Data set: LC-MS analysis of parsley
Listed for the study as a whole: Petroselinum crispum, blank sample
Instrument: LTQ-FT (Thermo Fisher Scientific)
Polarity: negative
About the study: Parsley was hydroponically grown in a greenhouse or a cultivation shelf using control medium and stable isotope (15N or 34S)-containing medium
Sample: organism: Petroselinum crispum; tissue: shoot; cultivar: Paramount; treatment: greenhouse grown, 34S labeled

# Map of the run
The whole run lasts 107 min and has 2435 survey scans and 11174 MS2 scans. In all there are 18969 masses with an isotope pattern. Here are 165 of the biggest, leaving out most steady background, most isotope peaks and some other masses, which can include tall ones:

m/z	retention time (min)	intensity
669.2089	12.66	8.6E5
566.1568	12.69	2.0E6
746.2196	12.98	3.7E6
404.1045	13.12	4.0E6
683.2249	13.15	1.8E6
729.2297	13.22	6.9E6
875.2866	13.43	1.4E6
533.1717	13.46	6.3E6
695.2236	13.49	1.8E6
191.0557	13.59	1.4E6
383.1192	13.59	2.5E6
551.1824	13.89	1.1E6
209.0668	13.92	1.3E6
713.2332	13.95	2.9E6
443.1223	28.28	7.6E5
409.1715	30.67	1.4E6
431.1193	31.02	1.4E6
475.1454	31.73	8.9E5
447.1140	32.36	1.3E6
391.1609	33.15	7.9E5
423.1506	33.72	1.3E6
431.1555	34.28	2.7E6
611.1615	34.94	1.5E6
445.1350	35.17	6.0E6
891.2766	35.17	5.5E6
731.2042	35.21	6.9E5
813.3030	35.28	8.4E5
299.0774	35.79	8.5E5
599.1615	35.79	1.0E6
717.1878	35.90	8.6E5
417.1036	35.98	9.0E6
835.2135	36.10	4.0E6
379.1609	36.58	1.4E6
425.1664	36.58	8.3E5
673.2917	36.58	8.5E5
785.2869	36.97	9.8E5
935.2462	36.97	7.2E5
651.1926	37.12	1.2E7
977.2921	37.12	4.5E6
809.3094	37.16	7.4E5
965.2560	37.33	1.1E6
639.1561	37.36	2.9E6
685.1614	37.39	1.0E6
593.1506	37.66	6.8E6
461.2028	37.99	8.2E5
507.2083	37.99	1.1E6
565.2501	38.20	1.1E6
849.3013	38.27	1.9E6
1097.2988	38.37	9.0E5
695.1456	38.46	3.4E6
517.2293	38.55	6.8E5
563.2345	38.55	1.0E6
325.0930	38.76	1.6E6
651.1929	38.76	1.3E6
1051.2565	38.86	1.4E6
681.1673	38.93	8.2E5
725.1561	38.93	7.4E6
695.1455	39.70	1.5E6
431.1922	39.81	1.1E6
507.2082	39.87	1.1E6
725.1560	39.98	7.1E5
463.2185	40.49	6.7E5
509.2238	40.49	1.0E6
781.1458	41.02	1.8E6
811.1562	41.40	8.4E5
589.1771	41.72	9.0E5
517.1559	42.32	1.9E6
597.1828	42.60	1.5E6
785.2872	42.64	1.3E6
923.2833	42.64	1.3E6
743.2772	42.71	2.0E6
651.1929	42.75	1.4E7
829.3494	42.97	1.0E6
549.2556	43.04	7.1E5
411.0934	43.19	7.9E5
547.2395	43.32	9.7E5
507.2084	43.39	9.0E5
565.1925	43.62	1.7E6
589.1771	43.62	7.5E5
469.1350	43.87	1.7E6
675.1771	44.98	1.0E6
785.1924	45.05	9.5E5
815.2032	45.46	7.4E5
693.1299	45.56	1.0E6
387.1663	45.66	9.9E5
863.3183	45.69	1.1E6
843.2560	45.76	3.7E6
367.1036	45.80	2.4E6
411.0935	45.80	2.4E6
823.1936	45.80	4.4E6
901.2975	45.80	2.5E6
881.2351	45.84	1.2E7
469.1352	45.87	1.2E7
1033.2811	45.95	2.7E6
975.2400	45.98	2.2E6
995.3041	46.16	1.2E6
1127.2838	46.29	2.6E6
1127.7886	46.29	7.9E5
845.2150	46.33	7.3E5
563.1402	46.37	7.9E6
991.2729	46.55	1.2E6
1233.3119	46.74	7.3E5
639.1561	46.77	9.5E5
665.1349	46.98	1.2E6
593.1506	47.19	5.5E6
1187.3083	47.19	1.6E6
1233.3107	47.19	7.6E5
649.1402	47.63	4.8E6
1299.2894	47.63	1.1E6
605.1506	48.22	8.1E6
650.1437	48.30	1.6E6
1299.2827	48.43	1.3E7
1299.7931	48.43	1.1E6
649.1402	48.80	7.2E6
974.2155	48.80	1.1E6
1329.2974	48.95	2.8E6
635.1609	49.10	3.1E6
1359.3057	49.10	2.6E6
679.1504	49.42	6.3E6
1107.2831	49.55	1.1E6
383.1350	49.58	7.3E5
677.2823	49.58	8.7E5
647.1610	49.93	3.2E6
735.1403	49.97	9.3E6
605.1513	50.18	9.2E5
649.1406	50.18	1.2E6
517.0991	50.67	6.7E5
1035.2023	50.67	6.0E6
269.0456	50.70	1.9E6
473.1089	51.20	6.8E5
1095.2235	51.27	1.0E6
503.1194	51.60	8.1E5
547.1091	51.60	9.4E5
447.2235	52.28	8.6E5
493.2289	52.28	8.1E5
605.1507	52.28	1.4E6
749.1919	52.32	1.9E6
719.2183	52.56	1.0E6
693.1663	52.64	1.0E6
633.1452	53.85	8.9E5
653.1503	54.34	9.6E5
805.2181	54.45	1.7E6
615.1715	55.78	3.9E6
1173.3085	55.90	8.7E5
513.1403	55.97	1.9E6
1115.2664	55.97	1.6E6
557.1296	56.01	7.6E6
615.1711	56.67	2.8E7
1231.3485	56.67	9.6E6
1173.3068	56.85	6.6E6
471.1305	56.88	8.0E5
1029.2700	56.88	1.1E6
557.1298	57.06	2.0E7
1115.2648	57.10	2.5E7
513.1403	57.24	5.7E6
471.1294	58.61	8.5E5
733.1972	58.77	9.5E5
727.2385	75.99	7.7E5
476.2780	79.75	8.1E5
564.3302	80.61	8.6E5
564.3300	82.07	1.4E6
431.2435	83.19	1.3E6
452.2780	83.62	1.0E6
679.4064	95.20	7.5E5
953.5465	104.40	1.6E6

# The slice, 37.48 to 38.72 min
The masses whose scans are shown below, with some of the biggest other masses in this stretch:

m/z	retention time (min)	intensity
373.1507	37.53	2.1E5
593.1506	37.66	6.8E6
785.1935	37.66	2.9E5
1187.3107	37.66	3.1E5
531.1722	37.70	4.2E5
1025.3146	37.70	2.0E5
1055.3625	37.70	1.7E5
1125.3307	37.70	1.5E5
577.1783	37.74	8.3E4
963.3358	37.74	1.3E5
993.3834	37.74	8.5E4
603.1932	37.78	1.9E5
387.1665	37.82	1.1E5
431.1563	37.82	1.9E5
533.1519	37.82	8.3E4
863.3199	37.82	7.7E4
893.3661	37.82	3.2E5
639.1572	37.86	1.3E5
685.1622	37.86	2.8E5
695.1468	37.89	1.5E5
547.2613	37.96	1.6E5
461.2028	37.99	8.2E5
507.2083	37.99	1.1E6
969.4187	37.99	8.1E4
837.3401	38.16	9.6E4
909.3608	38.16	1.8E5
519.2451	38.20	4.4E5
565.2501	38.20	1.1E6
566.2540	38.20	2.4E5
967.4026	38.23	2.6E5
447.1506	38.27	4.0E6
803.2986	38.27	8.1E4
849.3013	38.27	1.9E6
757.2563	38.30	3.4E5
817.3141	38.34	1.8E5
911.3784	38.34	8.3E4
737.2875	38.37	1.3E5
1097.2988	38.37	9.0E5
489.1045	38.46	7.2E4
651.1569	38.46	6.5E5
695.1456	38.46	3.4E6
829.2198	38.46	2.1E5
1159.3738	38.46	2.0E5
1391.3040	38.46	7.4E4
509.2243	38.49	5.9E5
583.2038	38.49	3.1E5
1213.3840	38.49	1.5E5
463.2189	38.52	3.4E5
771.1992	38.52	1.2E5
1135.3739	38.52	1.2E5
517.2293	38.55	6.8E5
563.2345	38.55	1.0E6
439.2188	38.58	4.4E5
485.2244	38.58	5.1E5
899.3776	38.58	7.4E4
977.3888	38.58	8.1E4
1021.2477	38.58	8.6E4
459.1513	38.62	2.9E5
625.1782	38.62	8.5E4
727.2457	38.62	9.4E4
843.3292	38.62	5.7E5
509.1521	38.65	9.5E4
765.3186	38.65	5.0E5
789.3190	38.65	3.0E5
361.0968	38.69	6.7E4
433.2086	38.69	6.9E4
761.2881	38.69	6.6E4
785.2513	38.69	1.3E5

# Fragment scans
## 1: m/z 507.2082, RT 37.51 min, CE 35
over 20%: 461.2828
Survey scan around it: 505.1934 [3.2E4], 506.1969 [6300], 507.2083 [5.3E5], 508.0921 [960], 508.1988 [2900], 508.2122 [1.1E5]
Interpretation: Ion formula C22H35O13-; adduct and structure open. A better scan would help confirm this. Much of the strong signal is not assigned to this ion.

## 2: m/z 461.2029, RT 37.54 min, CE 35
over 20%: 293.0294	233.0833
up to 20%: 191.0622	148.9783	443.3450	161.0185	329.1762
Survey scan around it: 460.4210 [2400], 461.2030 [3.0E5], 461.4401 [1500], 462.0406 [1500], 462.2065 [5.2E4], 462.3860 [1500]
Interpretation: Ion formula probably C21H33O11-. A better scan would help confirm this. Much of the strong signal is not assigned to this ion.

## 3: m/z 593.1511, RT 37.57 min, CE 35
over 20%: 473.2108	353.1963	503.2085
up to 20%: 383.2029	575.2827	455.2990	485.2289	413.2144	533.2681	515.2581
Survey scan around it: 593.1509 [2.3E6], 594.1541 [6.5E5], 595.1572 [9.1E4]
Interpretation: Ion formula C27H29O15-; adduct and structure open. A better scan would help confirm this. Much of the strong signal is not assigned to this ion.

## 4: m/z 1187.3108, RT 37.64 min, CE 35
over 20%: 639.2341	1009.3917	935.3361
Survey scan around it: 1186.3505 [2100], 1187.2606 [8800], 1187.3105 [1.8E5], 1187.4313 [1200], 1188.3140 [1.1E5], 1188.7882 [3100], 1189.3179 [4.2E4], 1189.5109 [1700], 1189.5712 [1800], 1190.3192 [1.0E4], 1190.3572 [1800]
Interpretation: Ion formula probably C54H59O30-. Much of the strong signal is not assigned to this ion.

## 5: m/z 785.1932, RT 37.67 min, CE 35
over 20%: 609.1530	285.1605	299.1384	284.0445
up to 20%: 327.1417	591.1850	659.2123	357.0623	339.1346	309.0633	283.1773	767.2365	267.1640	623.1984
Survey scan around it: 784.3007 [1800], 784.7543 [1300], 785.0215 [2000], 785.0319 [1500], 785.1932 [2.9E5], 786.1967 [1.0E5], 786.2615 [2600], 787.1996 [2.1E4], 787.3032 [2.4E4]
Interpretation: Ion formula probably C37H37O19-. A better scan would help confirm this. Much of the strong signal is not assigned to this ion.

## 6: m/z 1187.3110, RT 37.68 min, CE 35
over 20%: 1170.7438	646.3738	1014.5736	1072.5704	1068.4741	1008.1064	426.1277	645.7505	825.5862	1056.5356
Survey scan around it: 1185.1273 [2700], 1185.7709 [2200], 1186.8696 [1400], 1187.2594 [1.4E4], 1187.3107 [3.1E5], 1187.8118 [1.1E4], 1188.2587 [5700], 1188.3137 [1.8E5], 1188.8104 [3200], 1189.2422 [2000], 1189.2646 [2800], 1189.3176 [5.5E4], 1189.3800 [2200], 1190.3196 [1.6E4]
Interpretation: Ion formula C54H59O30-; adduct and structure open. This ion alone may not settle the call. Much of the strong signal is not assigned to this ion.

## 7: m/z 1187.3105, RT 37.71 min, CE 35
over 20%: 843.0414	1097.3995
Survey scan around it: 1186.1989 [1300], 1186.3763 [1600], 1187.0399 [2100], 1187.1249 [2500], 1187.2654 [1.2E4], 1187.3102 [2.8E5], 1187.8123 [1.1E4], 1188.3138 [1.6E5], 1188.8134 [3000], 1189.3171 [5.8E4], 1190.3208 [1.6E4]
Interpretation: [2M-H]- of C27H30O15; probably Vicenin 2, O=c1cc(-c2ccc(O)cc2)oc2c(C3OC(CO)C(O)C(O)C3O)c(O)c(C3OC(CO)C(O)C(O)C3O)c(O)c12 or a near isomer. This ion alone may not settle the call. Confidence 0.90.
Peak assignments:
- m/z 843.0414 C31H23O28-

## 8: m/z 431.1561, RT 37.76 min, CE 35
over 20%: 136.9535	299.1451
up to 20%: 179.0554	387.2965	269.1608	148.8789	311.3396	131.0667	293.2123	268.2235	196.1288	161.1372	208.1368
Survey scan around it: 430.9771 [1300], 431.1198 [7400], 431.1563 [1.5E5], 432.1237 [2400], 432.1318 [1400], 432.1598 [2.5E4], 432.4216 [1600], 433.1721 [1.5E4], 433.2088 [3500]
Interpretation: Ion formula probably C19H27O11-. A better scan would help confirm this. Much of the strong signal is not assigned to this ion.

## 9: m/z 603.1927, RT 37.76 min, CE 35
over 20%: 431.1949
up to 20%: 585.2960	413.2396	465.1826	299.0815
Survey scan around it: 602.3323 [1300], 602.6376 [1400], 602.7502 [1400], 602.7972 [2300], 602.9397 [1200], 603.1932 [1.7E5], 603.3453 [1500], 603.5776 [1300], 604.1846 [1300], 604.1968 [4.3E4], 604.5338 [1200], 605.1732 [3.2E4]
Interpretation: Ranked ion formulas (unconfirmed): C34H30F3N2O3S-, score 0.36. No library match.

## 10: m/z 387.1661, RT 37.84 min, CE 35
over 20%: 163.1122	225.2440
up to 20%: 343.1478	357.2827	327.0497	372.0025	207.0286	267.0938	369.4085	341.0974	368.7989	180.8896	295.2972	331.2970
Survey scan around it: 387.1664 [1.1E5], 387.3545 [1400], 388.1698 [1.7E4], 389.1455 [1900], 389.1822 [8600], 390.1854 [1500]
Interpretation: Ion formula probably C18H27O9-. Confidence 0.54.
Peak assignments:
- m/z 163.1122 C11H15O-
Chance of each structure for C18H28O9 [M-H]-:
- 43% 12:4+3O fatty acyl hexoside, O=C(O)CC1CCC(=O)C1CC=CCCOC1OC(CO)C(O)C(O)C1O
- 57% something else

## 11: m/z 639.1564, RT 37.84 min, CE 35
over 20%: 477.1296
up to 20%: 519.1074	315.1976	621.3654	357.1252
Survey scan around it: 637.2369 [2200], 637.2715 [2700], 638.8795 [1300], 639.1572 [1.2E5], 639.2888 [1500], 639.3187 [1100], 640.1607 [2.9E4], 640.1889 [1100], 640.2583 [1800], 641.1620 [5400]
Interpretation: Ion formula probably C28H31O17-. This ion alone may not settle the call.

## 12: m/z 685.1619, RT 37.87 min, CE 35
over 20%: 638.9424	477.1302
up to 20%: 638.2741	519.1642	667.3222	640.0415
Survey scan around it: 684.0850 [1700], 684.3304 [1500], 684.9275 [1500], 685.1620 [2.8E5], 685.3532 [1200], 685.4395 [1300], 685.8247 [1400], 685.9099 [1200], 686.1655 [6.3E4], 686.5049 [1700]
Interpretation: Ion formula probably C29H33O19-. A better scan would help confirm this. Much of the strong signal is not assigned to this ion.

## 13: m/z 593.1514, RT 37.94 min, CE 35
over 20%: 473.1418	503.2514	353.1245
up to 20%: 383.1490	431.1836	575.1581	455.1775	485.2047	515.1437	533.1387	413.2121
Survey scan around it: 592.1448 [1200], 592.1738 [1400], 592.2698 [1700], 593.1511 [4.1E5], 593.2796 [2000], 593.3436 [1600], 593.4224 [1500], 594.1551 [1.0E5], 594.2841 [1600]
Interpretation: Ion formula C27H29O15-; adduct and structure open. A better scan would help confirm this.

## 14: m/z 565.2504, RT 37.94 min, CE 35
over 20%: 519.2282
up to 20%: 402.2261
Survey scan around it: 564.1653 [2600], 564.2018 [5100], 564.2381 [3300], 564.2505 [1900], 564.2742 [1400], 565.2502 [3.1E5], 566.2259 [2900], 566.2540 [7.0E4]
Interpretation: Ion formula probably C25H41O14-. A better scan would help confirm this. Much of the strong signal is not assigned to this ion.

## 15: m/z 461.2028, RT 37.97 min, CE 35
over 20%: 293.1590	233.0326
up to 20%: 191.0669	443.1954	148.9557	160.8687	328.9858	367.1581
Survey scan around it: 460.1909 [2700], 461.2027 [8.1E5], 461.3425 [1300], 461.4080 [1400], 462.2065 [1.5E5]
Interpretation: Ion formula probably C21H33O11-. A better scan would help confirm this.

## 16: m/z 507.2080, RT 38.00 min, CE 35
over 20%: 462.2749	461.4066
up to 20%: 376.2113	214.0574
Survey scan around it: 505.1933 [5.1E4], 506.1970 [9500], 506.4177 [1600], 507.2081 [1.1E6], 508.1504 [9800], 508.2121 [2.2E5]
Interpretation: Ion formula probably C22H35O13-. This ion alone may not settle the call. Much of the strong signal is not assigned to this ion.

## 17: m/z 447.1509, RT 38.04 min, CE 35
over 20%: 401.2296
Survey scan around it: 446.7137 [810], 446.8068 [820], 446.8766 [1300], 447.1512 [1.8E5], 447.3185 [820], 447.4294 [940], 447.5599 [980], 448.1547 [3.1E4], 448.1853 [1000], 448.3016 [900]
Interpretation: Ion formula probably C19H27O12-. A better scan would help confirm this. Much of the strong signal is not assigned to this ion.

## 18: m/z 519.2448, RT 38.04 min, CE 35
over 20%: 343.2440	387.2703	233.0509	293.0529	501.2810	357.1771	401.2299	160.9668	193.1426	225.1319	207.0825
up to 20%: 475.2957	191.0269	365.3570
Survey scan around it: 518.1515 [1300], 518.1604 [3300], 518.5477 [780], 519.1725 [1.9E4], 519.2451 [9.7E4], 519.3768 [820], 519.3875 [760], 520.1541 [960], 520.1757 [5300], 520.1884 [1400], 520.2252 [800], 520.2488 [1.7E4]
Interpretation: Ion formula probably C24H39O12-. This ion alone may not settle the call. Much of the strong signal is not assigned to this ion.

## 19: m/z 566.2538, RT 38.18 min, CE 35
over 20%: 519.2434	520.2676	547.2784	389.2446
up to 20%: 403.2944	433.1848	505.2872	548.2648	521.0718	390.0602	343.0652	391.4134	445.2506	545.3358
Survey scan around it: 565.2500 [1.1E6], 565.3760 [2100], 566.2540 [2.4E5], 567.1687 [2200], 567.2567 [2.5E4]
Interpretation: Ion formula probably C25H41O14-. The selected precursor is its M+1 isotope peak.

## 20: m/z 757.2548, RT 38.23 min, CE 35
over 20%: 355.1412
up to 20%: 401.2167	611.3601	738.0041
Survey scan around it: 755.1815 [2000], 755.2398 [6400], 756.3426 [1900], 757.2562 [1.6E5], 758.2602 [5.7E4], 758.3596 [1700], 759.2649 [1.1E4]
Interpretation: Ion formula probably C34H45O19-. Confidence 0.65.
Peak assignments:
- m/z 355.1412 C17H23O8-
- m/z 401.2167 C20H33O8-

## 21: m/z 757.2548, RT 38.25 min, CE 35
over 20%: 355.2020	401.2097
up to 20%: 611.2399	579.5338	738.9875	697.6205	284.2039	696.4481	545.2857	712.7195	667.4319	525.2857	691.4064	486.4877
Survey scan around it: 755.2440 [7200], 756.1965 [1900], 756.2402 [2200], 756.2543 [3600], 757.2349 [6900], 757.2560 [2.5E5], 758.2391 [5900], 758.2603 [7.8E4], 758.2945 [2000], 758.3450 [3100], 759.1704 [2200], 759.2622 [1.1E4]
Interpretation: Ion formula probably C34H45O19-. A better scan would help confirm this. Much of the strong signal is not assigned to this ion.

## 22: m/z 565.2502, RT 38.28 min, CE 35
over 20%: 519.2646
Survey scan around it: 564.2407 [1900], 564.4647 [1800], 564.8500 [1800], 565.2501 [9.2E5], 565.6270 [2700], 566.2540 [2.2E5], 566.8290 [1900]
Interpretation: Ion formula probably C25H41O14-. This ion alone may not settle the call. Much of the strong signal is not assigned to this ion.

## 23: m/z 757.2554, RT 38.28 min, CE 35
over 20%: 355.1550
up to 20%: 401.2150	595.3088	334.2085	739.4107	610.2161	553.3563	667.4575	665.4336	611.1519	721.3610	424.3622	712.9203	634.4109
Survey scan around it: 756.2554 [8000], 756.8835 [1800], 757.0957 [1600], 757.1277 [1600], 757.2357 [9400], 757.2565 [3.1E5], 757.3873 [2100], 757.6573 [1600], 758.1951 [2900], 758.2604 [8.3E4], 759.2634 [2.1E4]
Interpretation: Ion formula probably C34H45O19-. Confidence 0.77.
Peak assignments:
- m/z 355.1550 C21H23O5-

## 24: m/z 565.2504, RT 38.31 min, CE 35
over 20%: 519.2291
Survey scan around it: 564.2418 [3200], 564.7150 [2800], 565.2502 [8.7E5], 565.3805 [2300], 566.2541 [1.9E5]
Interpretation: Ion formula probably C25H41O14-. This ion alone may not settle the call. Much of the strong signal is not assigned to this ion.

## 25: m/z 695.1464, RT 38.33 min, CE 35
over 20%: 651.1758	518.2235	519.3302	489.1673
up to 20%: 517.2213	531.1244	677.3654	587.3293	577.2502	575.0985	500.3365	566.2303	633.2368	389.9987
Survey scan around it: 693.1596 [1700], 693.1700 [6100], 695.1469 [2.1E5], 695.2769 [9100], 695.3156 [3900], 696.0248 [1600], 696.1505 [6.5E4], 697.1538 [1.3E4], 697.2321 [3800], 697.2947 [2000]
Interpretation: Ion formula probably C30H31O19-. A better scan would help confirm this. Much of the strong signal is not assigned to this ion.

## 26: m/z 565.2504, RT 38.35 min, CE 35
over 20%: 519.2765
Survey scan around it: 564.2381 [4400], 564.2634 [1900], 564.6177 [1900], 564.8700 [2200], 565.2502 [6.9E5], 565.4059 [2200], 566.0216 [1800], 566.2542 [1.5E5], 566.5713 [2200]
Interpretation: Ion formula probably C25H41O14-. This ion alone may not settle the call. Much of the strong signal is not assigned to this ion.

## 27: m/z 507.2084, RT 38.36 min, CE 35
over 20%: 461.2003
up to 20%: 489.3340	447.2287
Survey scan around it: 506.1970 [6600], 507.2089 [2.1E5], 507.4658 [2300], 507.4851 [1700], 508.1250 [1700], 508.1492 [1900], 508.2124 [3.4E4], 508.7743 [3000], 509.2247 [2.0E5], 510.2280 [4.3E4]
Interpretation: Ranked ion formulas (unconfirmed): C30H30F3N2S-, score 0.55. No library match.

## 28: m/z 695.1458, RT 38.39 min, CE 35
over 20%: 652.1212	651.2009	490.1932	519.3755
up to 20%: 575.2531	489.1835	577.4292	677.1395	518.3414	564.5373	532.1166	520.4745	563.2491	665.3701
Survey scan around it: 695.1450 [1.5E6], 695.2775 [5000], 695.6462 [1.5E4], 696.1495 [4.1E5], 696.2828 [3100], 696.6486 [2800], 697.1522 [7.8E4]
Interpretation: Ion formula C30H31O19-; adduct and structure open. A better scan would help confirm this. Much of the strong signal is not assigned to this ion.

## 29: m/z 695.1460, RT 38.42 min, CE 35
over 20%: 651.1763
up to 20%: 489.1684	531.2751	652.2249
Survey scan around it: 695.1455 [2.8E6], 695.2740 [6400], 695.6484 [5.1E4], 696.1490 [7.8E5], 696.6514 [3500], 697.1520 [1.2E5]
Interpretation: Ion formula C30H31O19-; adduct and structure open. A better scan would help confirm this. Much of the strong signal is not assigned to this ion.

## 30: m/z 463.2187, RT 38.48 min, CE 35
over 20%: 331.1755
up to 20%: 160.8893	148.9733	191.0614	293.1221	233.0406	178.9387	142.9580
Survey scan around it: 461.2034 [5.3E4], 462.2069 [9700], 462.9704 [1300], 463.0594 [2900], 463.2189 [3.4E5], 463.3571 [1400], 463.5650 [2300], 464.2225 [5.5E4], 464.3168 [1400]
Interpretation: Ion formula probably C21H35O11-. Confidence 0.68.
Peak assignments:
- m/z 331.1755 C16H27O7-

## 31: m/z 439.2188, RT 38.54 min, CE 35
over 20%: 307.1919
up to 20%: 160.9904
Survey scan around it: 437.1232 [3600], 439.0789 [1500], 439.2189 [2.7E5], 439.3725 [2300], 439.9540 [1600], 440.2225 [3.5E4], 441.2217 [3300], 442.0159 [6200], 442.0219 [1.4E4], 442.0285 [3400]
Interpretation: Ion formula probably C19H35O11-. A better scan would help confirm this. Confidence 0.71.
Peak assignments:
- m/z 307.1919 C18H27O4-

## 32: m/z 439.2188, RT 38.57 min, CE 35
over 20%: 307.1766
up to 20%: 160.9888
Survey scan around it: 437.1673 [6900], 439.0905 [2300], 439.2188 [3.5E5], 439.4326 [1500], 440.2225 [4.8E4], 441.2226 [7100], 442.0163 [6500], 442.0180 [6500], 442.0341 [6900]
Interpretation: Ion formula probably C19H35O11-. Confidence 0.72.
Peak assignments:
- m/z 307.1766 C14H27O7-

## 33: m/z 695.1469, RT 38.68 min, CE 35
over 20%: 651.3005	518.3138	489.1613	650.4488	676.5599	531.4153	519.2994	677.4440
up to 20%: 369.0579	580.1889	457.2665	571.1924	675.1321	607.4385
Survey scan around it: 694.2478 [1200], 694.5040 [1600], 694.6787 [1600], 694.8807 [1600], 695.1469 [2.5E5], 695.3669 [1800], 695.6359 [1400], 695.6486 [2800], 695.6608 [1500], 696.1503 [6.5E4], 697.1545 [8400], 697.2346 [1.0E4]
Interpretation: Ion formula probably C30H31O19-. Much of the strong signal is not assigned to this ion.

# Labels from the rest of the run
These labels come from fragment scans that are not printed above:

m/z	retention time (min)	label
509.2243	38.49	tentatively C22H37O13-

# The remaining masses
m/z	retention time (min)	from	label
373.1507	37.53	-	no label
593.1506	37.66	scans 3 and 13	probably C27H29O15- (the spectrum may be mixed)
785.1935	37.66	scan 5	tentatively C37H37O19- (the spectrum may be mixed)
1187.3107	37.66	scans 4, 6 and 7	likely Vicenin 2 or an isomer, C27H30O15 [2M-H]-
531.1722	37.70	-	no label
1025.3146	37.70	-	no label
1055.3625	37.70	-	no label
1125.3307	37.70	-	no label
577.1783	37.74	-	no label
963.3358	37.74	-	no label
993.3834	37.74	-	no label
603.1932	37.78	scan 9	no label
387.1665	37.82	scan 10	tentatively C18H27O9-
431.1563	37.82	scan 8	tentatively C19H27O11- (the spectrum may be mixed)
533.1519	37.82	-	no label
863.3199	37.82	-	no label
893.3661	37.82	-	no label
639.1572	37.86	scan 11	tentatively C28H31O17-
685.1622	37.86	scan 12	tentatively C29H33O19- (the spectrum may be mixed)
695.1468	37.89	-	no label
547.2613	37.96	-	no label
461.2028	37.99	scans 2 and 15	tentatively C21H33O11- (the spectrum may be mixed)
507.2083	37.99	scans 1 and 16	probably C22H35O13- (the spectrum may be mixed)
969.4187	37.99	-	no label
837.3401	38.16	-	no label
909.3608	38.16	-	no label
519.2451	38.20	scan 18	tentatively C24H39O12- (the spectrum may be mixed)
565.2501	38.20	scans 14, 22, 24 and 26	tentatively C25H41O14- (the spectrum may be mixed)
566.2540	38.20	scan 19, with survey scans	probably an isotope peak of 565.2501
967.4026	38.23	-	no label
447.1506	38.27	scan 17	tentatively C19H27O12- (the spectrum may be mixed)
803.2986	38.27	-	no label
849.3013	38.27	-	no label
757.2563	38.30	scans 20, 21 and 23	tentatively C34H45O19-
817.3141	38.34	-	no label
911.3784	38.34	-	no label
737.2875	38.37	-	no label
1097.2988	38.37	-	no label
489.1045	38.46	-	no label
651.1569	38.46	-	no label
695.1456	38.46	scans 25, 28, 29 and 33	tentatively C30H31O19- (the spectrum may be mixed)
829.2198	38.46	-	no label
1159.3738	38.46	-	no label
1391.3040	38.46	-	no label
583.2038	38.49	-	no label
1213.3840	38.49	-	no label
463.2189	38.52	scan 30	tentatively C21H35O11-
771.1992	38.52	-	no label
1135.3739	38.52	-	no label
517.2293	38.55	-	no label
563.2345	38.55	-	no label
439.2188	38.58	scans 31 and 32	tentatively C19H35O11-
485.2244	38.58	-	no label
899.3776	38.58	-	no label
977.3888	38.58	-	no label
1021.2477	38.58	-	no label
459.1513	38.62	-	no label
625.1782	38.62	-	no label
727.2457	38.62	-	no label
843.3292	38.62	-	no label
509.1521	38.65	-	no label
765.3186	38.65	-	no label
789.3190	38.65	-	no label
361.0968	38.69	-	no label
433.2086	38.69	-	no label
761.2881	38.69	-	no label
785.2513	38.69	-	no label